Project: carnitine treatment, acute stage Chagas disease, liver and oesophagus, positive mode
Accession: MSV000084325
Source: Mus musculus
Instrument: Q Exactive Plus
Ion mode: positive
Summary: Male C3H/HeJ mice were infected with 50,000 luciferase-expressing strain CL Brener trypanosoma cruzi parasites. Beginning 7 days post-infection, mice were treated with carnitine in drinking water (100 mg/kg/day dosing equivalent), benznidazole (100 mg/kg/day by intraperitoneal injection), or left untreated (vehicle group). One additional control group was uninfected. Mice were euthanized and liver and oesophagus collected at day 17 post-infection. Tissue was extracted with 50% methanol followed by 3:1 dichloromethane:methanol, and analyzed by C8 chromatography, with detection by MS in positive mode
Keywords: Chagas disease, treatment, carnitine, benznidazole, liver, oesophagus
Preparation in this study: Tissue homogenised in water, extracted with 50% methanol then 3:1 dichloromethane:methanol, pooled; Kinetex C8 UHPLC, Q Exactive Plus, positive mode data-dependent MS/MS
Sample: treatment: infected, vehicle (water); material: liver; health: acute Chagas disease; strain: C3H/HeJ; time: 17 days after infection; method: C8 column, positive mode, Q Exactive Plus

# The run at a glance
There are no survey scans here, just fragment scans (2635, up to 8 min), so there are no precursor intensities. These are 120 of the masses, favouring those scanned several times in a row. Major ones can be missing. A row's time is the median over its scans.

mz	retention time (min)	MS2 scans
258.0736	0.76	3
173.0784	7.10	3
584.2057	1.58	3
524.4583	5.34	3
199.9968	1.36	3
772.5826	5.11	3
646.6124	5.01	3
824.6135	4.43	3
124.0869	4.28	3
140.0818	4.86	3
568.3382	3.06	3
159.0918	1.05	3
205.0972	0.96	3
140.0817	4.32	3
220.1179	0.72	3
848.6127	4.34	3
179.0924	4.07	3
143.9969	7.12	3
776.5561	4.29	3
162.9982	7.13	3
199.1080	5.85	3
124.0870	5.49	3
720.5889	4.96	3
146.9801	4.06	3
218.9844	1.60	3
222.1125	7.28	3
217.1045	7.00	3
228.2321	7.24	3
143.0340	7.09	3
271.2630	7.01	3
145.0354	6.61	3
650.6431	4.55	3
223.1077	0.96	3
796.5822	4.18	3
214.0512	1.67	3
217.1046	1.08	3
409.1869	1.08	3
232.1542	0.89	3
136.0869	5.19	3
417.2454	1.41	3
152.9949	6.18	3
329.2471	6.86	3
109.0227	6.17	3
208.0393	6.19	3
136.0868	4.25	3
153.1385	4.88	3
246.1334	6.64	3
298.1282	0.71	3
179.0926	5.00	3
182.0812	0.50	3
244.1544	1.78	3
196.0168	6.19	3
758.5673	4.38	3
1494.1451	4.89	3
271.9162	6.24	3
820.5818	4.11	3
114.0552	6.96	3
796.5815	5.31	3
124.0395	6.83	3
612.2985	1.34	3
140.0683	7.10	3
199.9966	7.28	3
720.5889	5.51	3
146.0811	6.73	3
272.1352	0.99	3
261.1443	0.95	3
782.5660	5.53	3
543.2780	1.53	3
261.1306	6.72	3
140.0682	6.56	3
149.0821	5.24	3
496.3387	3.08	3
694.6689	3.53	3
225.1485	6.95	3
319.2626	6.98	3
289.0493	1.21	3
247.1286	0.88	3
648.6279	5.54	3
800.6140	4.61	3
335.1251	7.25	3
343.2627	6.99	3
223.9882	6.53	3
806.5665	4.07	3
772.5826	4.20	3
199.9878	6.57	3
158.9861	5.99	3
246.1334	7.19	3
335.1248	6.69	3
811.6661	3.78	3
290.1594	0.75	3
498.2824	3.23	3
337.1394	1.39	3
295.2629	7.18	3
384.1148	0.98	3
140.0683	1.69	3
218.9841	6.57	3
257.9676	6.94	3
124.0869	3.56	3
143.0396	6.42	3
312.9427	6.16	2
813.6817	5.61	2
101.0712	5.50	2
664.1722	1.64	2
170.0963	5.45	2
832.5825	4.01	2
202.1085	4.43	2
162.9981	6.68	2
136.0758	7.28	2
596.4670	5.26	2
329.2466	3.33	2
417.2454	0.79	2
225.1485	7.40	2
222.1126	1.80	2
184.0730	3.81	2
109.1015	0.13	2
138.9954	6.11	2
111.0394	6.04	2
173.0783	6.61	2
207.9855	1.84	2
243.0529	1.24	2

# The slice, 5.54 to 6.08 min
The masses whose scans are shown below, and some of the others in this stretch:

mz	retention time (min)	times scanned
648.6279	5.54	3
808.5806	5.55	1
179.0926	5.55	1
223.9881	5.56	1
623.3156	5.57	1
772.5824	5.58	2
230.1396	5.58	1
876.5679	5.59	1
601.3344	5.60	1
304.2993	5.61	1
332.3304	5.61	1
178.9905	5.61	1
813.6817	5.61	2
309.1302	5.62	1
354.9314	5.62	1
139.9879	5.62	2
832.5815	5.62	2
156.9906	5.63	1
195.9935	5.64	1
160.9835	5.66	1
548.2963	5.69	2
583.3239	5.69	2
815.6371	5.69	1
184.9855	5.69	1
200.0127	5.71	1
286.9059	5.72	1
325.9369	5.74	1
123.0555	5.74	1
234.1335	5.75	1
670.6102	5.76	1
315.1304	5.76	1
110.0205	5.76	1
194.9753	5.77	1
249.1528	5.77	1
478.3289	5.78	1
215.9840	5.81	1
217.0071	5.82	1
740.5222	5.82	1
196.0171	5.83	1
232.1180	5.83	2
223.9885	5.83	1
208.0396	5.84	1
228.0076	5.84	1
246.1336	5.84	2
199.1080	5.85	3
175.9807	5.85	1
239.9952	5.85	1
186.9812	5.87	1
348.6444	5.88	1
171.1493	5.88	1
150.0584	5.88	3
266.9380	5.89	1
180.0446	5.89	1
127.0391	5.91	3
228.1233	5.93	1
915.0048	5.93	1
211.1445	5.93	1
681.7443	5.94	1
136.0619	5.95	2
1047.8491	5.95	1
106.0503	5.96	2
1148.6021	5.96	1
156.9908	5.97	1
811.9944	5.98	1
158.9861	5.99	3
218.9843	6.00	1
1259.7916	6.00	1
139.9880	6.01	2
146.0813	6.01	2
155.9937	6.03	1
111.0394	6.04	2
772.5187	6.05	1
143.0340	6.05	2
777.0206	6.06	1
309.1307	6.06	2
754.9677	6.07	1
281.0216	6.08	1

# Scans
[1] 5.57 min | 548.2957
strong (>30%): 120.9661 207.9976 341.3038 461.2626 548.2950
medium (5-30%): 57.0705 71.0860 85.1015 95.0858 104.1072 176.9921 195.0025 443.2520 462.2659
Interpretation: The ion is C24H48NNaO9P+. Estimated probability 0.93.
Peak assignments: 57.0705 = C4H9+ | 71.0860 = C5H11+ | 85.1015 = C6H13+ | 95.0858 = C7H11+ | 104.1072 = C5H14NO+ | 176.9921 = C3H7NaO5P+ | 195.0025 = C3H9NaO6P+ | 207.9976 = C3H8NNaO6P+ | 341.3038 = C21H41O3+ | 548.2950 = precursor

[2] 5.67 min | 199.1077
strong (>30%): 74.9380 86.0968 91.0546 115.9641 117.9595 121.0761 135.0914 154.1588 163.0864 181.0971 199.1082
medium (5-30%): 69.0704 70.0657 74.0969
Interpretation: Ion formula probably C9H15N2O3+. The call may need more than this one scan. Estimated probability 0.80.
Peak assignments: 69.0704 = C5H9+ | 70.0657 = C4H8N+ | 74.0969 = C4H12N+ | 86.0968 = C5H12N+ | 91.0546 = C7H7+ | 121.0761 = C7H9N2+ (loss of C2H6O3) | 135.0914 = C8H11N2+ (loss of CH2O2 + H2O) | 163.0864 = C9H11N2O+ (loss of 2 H2O) | 181.0971 = C9H13N2O2+ (loss of H2O) | 199.1082 = precursor
Ranked candidates for C9H14N2O3 [M+H]+: 2-Methyl-3-(2',3',4'-trihydroxybutyl)pyrazine, Cc1nccnc1CC(O)C(O)CO, p=21% | OCCc1cnc(CCO)c(CO)n1 (in silico), p=3% | not listed, p=76%

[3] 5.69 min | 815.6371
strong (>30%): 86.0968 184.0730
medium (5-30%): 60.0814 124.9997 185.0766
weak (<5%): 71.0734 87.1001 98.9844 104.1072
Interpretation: Small ions: 86.0968 C5H12N+, 60.0814 C3H10N+.

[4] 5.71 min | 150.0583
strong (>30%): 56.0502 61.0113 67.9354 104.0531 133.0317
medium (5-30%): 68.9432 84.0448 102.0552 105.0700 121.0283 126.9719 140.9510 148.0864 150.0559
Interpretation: Likely Methionine, CSCCC(N)C(=O)O (C5H11NO2S, [M+H]+). Estimated probability 0.86.
Peak assignments: 56.0502 = C3H6N+ (loss of C2H6O2S) | 61.0113 = C2H5S+ (loss of C3H7NO2) | 84.0448 = C4H6NO+ | 102.0552 = C4H8NO2+ (loss of CH4S) | 104.0531 = C4H10NS+ (loss of CH2O2) | 133.0317 = C5H9O2S+ (loss of NH3)
Ranked candidates for C5H11NO2S [M+H]+: Methionine, CSCCC(N)C(=O)O, p=86% | not listed, p=14%

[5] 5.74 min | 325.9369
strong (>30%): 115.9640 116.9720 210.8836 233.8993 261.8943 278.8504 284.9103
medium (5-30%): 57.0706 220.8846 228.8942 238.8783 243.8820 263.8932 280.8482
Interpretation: Likely inorganic or metal-containing ion. Estimated probability 0.80.

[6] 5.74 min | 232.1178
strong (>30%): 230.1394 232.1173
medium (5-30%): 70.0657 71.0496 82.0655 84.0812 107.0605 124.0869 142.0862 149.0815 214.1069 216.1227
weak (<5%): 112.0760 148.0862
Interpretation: Ion formula probably C10H18NO5+. The call may need more than this one scan.

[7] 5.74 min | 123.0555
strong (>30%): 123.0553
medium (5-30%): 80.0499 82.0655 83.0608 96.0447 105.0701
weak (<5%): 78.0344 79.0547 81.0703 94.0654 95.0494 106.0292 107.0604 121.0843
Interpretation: [M+H]+ of C6H6N2O; probably Nicotinamide, NC(=O)c1cccnc1 or a near isomer. Estimated probability 0.81.
Peak assignments: 78.0344 = C5H4N+ (loss of CH3NO) | 80.0499 = C5H6N+ (loss of HNCO) | 96.0447 = C5H6NO+ (loss of HCN) | 106.0292 = C6H4NO+ (loss of NH3) | 123.0553 = precursor
Ranked candidates for C6H6N2O [M+H]+: Nicotinamide, NC(=O)c1cccnc1, p=46% | not listed, p=54%

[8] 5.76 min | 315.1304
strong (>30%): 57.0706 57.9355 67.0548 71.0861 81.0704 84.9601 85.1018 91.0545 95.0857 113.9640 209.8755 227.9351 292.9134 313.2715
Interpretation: Small ions: 95.0857 C7H11+, 91.0545 C7H7+, 85.1018 C6H13+, 81.0704 C6H9+, 71.0861 C5H11+, 67.0548 C5H7+, 57.0706 C4H9+.

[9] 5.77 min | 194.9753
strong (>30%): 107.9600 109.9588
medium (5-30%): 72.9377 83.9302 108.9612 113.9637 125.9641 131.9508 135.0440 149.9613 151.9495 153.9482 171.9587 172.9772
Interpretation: Likely inorganic or metal-containing ion. Estimated probability 0.80.

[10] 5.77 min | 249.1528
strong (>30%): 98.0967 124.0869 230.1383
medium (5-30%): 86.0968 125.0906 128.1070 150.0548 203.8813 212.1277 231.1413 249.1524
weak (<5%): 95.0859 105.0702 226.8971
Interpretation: Not annotated.

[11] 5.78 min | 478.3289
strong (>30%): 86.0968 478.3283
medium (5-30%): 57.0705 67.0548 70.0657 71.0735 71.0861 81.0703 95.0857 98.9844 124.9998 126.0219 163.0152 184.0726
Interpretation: Likely the lipid LPC 16:0 (C24H50NO7P, [M+H-H2O]+). Estimated probability 0.79.
Peak assignments: 57.0705 = C4H9+ | 67.0548 = C5H7+ | 70.0657 = C4H8N+ | 71.0861 = C5H11+ | 81.0703 = C6H9+ | 86.0968 = C5H12N+ | 95.0857 = C7H11+ | 98.9844 = H4O4P+ | 124.9998 = C2H6O4P+ | 163.0152 = C5H8O4P+ | 184.0726 = C5H15NO4P+ | 478.3283 = precursor

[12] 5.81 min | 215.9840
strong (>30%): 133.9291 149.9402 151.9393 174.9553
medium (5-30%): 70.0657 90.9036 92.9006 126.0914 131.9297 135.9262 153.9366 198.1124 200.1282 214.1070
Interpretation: Likely inorganic or metal-containing ion. A better scan would help confirm this. Estimated probability 0.78.

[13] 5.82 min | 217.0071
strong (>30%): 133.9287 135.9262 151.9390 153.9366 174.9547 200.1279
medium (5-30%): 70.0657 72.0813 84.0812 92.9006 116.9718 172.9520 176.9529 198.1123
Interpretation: Likely inorganic or metal-containing ion. Estimated probability 0.80.

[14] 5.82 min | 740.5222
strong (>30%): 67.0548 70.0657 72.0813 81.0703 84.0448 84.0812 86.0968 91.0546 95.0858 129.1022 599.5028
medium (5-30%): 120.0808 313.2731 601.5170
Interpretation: Ion formula probably C41H75NO8P+. Estimated probability 0.57.
Peak assignments: 67.0548 = C5H7+ | 70.0657 = C4H8N+ | 72.0813 = C4H10N+ | 81.0703 = C6H9+ | 84.0448 = C4H6NO+ | 84.0812 = C5H10N+ | 86.0968 = C5H12N+ | 91.0546 = C7H7+ | 95.0858 = C7H11+ | 120.0808 = C8H10N+ | 313.2731 = C19H37O3+ | 599.5028 = C39H67O4+ | 601.5170 = C39H69O4+

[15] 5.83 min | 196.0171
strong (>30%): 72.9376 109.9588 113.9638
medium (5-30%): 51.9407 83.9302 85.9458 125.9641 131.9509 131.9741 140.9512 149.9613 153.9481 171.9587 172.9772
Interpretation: Likely inorganic or metal-containing ion. Estimated probability 0.80.

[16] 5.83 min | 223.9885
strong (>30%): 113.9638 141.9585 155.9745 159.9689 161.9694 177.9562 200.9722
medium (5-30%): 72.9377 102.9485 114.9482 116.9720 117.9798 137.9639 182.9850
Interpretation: Likely inorganic or metal-containing ion. Estimated probability 0.80.

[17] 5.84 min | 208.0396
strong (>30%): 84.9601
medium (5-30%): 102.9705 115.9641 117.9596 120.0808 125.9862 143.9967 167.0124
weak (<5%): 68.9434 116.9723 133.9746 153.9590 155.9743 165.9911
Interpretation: Likely calcium adduct ion: CaC7H10N3O2+. A better scan would help confirm this. Estimated probability 0.74.

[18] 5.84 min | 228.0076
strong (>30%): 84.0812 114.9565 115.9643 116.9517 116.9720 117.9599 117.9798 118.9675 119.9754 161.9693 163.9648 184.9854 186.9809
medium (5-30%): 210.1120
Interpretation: Likely inorganic or metal-containing ion. A better scan would help confirm this. Estimated probability 0.78.

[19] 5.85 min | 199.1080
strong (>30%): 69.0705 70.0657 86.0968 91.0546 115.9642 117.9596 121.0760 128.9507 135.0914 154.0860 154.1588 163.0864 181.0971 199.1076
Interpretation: Ion formula probably C9H15N2O3+. A better scan would help confirm this. Estimated probability 0.75.
Peak assignments: 69.0705 = C5H9+ | 70.0657 = C4H8N+ | 86.0968 = C5H12N+ | 91.0546 = C7H7+ | 121.0760 = C7H9N2+ (loss of C2H6O3) | 135.0914 = C8H11N2+ (loss of CH2O2 + H2O) | 154.0860 = C8H12NO2+ (loss of CH3NO) | 163.0864 = C9H11N2O+ (loss of 2 H2O) | 181.0971 = C9H13N2O2+ (loss of H2O) | 199.1076 = precursor

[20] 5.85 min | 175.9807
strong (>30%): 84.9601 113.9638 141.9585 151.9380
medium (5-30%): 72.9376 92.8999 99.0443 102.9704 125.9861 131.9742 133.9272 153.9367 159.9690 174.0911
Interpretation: Likely inorganic or metal-containing ion. Estimated probability 0.80.

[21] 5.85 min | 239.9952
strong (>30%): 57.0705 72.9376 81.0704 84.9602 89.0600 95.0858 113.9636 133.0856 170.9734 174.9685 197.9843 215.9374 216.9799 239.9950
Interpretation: Likely iron adduct ion: FeC8H10NO4+. Estimated probability 0.87.

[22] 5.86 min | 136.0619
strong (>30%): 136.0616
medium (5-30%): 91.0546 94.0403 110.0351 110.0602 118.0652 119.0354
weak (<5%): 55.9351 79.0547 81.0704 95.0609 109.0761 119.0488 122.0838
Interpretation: Ion formula probably C5H6N5+.

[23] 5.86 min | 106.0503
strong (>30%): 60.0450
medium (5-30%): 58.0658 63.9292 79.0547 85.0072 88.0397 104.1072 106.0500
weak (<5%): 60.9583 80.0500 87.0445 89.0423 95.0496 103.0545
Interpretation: Ion formula probably C3H8NO3+. Estimated probability 0.64.
Peak assignments: 60.0450 = C2H6NO+ (loss of CH2O2) | 88.0397 = C3H6NO2+ (loss of H2O) | 106.0500 = precursor
Ranked candidates for C3H7NO3 [M+H]+: SERINE, NC(CO)C(=O)O, p=40% | not listed, p=60%

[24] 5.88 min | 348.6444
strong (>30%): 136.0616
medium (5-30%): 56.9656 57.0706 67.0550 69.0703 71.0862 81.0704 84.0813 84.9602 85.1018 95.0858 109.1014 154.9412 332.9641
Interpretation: Small ions: 109.1014 C8H13+, 95.0858 C7H11+, 85.1018 C6H13+, 84.0813 C5H10N+, 81.0704 C6H9+, 71.0862 C5H11+, 69.0703 C5H9+, 67.0550 C5H7+, 57.0706 C4H9+.

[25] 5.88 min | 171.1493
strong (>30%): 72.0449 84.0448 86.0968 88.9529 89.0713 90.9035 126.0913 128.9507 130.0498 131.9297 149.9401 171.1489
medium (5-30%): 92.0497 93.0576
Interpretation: Ion formula probably C9H19N2O+. The call may need more than this one scan.

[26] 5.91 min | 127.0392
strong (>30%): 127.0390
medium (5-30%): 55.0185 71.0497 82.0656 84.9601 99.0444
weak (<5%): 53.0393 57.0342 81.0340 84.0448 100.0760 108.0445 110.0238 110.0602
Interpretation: Ion formula probably C6H7O3+.

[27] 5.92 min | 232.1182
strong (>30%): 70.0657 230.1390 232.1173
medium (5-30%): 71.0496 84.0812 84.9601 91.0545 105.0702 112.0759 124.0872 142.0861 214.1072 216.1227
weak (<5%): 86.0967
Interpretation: Ion formula probably C10H18NO5+. The call may need more than this one scan. Estimated probability 0.76.
Peak assignments: 70.0657 = C4H8N+ | 71.0496 = C4H7O+ | 84.0812 = C5H10N+ | 86.0967 = C5H12N+ | 91.0545 = C7H7+ | 105.0702 = C8H9+ | 112.0759 = C6H10NO+ | 142.0861 = C7H12NO2+ (loss of C3H6O3) | 214.1072 = C10H16NO4+ (loss of H2O) | 232.1173 = precursor

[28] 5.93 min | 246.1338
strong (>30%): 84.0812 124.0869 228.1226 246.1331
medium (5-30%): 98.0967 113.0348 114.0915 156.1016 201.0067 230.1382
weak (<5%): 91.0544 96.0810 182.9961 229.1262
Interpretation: The ion is C11H20NO5+. This ion alone may not settle the call. Estimated probability 0.91.
Peak assignments: 84.0812 = C5H10N+ | 91.0544 = C7H7+ | 96.0810 = C6H10N+ | 98.0967 = C6H12N+ | 114.0915 = C6H12NO+ | 156.1016 = C8H14NO2+ (loss of C3H6O3) | 228.1226 = C11H18NO4+ (loss of H2O) | 246.1331 = precursor

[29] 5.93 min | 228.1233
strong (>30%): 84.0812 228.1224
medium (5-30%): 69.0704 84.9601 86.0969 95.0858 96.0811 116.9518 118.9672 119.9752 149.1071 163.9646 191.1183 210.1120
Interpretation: The ion is C11H18NO4+. A better scan would help confirm this. Estimated probability 0.96.
Peak assignments: 69.0704 = C5H9+ | 84.0812 = C5H10N+ | 86.0969 = C5H12N+ | 95.0858 = C7H11+ | 96.0811 = C6H10N+ | 210.1120 = C11H16NO3+ (loss of H2O) | 228.1224 = precursor

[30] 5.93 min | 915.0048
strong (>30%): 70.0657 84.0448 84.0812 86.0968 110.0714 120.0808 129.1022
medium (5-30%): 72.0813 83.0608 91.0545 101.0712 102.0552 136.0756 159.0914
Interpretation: Small ions: 159.0914 C10H11N2+, 120.0808 C8H10N+, 102.0552 C4H8NO2+, 101.0712 C4H9N2O+, 91.0545 C7H7+, 86.0968 C5H12N+, 84.0812 C5H10N+, 84.0448 C4H6NO+, 83.0608 C4H7N2+, 72.0813 C4H10N+, 70.0657 C4H8N+.

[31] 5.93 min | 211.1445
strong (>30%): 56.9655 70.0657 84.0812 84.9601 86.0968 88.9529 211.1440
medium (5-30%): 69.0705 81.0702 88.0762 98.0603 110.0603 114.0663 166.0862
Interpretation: Ion formula probably C11H19N2O2+. Estimated probability 0.66.
Peak assignments: 69.0705 = C5H9+ | 70.0657 = C4H8N+ | 81.0702 = C6H9+ | 84.0812 = C5H10N+ | 86.0968 = C5H12N+ | 88.0762 = C4H10NO+ | 98.0603 = C5H8NO+ | 110.0603 = C6H8NO+ | 166.0862 = C9H12NO2+ (loss of C2H7N) | 211.1440 = precursor

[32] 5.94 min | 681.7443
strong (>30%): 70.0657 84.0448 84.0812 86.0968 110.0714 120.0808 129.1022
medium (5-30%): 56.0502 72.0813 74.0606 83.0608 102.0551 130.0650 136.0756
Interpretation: Small ions: 130.0650 C9H8N+, 120.0808 C8H10N+, 102.0551 C4H8NO2+, 86.0968 C5H12N+, 84.0812 C5H10N+, 84.0448 C4H6NO+, 83.0608 C4H7N2+, 74.0606 C3H8NO+, 72.0813 C4H10N+, 70.0657 C4H8N+, 56.0502 C3H6N+.

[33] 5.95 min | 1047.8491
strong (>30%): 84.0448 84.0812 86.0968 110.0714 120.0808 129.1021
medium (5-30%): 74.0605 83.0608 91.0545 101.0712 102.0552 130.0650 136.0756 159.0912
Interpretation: Small ions: 159.0912 C10H11N2+, 130.0650 C9H8N+, 120.0808 C8H10N+, 102.0552 C4H8NO2+, 101.0712 C4H9N2O+, 91.0545 C7H7+, 86.0968 C5H12N+, 84.0812 C5H10N+, 84.0448 C4H6NO+, 83.0608 C4H7N2+, 74.0605 C3H8NO+.

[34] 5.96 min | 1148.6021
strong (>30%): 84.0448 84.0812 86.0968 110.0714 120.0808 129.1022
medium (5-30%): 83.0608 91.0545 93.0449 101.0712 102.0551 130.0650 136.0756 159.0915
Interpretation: Small ions: 159.0915 C10H11N2+, 130.0650 C9H8N+, 120.0808 C8H10N+, 102.0551 C4H8NO2+, 101.0712 C4H9N2O+, 93.0449 C5H5N2+, 91.0545 C7H7+, 86.0968 C5H12N+, 84.0812 C5H10N+, 84.0448 C4H6NO+, 83.0608 C4H7N2+.

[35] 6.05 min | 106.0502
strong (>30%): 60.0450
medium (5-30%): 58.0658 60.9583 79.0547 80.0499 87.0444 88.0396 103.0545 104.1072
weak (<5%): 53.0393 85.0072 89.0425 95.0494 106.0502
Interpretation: Ion formula probably C3H8NO3+. Estimated probability 0.64.
Peak assignments: 60.0450 = C2H6NO+ (loss of CH2O2) | 88.0396 = C3H6NO2+ (loss of H2O) | 106.0502 = precursor
Ranked candidates for C3H7NO3 [M+H]+: SERINE, NC(CO)C(=O)O, p=40% | not listed, p=60%

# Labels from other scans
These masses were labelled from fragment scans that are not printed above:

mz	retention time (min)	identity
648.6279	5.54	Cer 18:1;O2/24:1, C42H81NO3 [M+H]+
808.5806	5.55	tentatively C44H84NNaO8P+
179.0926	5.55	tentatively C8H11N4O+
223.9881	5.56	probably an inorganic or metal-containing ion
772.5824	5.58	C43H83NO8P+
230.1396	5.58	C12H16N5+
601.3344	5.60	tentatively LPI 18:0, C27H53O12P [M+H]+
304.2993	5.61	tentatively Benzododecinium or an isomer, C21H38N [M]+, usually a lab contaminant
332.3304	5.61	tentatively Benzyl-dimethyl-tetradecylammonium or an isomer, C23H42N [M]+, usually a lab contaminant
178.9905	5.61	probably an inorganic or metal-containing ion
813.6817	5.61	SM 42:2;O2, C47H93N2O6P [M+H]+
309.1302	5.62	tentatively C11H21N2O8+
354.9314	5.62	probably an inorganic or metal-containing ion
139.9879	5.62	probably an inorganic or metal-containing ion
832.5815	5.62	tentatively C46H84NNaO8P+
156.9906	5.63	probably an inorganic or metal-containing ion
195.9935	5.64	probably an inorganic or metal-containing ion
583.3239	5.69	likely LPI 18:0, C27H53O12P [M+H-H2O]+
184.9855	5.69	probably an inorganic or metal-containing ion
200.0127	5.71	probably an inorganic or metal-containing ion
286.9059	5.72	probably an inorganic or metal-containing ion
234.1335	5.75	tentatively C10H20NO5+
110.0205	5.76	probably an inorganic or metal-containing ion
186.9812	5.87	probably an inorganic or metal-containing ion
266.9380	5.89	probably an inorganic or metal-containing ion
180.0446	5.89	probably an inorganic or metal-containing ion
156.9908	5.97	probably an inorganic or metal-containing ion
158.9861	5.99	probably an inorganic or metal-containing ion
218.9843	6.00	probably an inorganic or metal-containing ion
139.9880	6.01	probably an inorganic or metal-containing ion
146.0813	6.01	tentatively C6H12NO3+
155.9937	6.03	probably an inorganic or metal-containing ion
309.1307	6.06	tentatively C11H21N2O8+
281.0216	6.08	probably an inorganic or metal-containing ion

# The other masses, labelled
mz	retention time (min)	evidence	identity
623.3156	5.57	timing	probably [M+Na]+ of the molecule that gives 601.3344 (tentatively LPI 18:0)
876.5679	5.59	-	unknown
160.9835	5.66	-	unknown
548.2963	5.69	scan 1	C24H48NNaO9P+
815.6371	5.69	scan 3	unknown
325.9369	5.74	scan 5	probably an inorganic or metal-containing ion
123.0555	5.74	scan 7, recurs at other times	likely Nicotinamide or an isomer, C6H6N2O [M+H]+ (perhaps background, or a peak's tail)
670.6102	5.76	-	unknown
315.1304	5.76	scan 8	unknown
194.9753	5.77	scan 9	probably an inorganic or metal-containing ion
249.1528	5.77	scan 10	unknown
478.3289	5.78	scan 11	likely LPC 16:0, C24H50NO7P [M+H-H2O]+
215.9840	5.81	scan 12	probably an inorganic or metal-containing ion
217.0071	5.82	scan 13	probably an inorganic or metal-containing ion
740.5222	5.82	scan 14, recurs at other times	tentatively C41H75NO8P+ (perhaps background, or a peak's tail)
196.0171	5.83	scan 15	probably an inorganic or metal-containing ion
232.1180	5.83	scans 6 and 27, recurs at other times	tentatively C10H18NO5+ (perhaps background, or a peak's tail)
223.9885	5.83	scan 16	probably an inorganic or metal-containing ion
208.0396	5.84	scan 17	probably a calcium adduct ion
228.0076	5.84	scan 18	probably an inorganic or metal-containing ion
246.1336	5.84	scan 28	probably C11H20NO5+
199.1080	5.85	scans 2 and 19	tentatively C9H15N2O3+
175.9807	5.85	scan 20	probably an inorganic or metal-containing ion
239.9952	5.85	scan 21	probably an iron adduct ion
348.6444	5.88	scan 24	unknown
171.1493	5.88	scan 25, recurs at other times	tentatively C9H19N2O+ (perhaps background, or a peak's tail)
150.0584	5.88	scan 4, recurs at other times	likely Methionine, C5H11NO2S [M+H]+ (perhaps background, or a peak's tail)
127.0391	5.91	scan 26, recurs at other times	tentatively C6H7O3+ (perhaps background, or a peak's tail)
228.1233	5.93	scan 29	probably C11H18NO4+
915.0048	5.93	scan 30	unknown
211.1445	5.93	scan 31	tentatively C11H19N2O2+
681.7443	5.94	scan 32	unknown
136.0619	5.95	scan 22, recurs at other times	tentatively C5H6N5+ (perhaps background, or a peak's tail)
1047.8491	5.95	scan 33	unknown
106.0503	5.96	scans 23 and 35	tentatively C3H8NO3+
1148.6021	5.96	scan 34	unknown
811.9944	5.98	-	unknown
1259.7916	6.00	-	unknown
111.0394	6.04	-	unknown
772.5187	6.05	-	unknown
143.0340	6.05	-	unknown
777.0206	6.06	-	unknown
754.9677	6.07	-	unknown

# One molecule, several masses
- At 5.60 min, 2 masses probably come from one molecule, tentatively LPI 18:0 (C27H53O12P): 601.3344 [M+H]+ and 623.3156 [M+Na]+.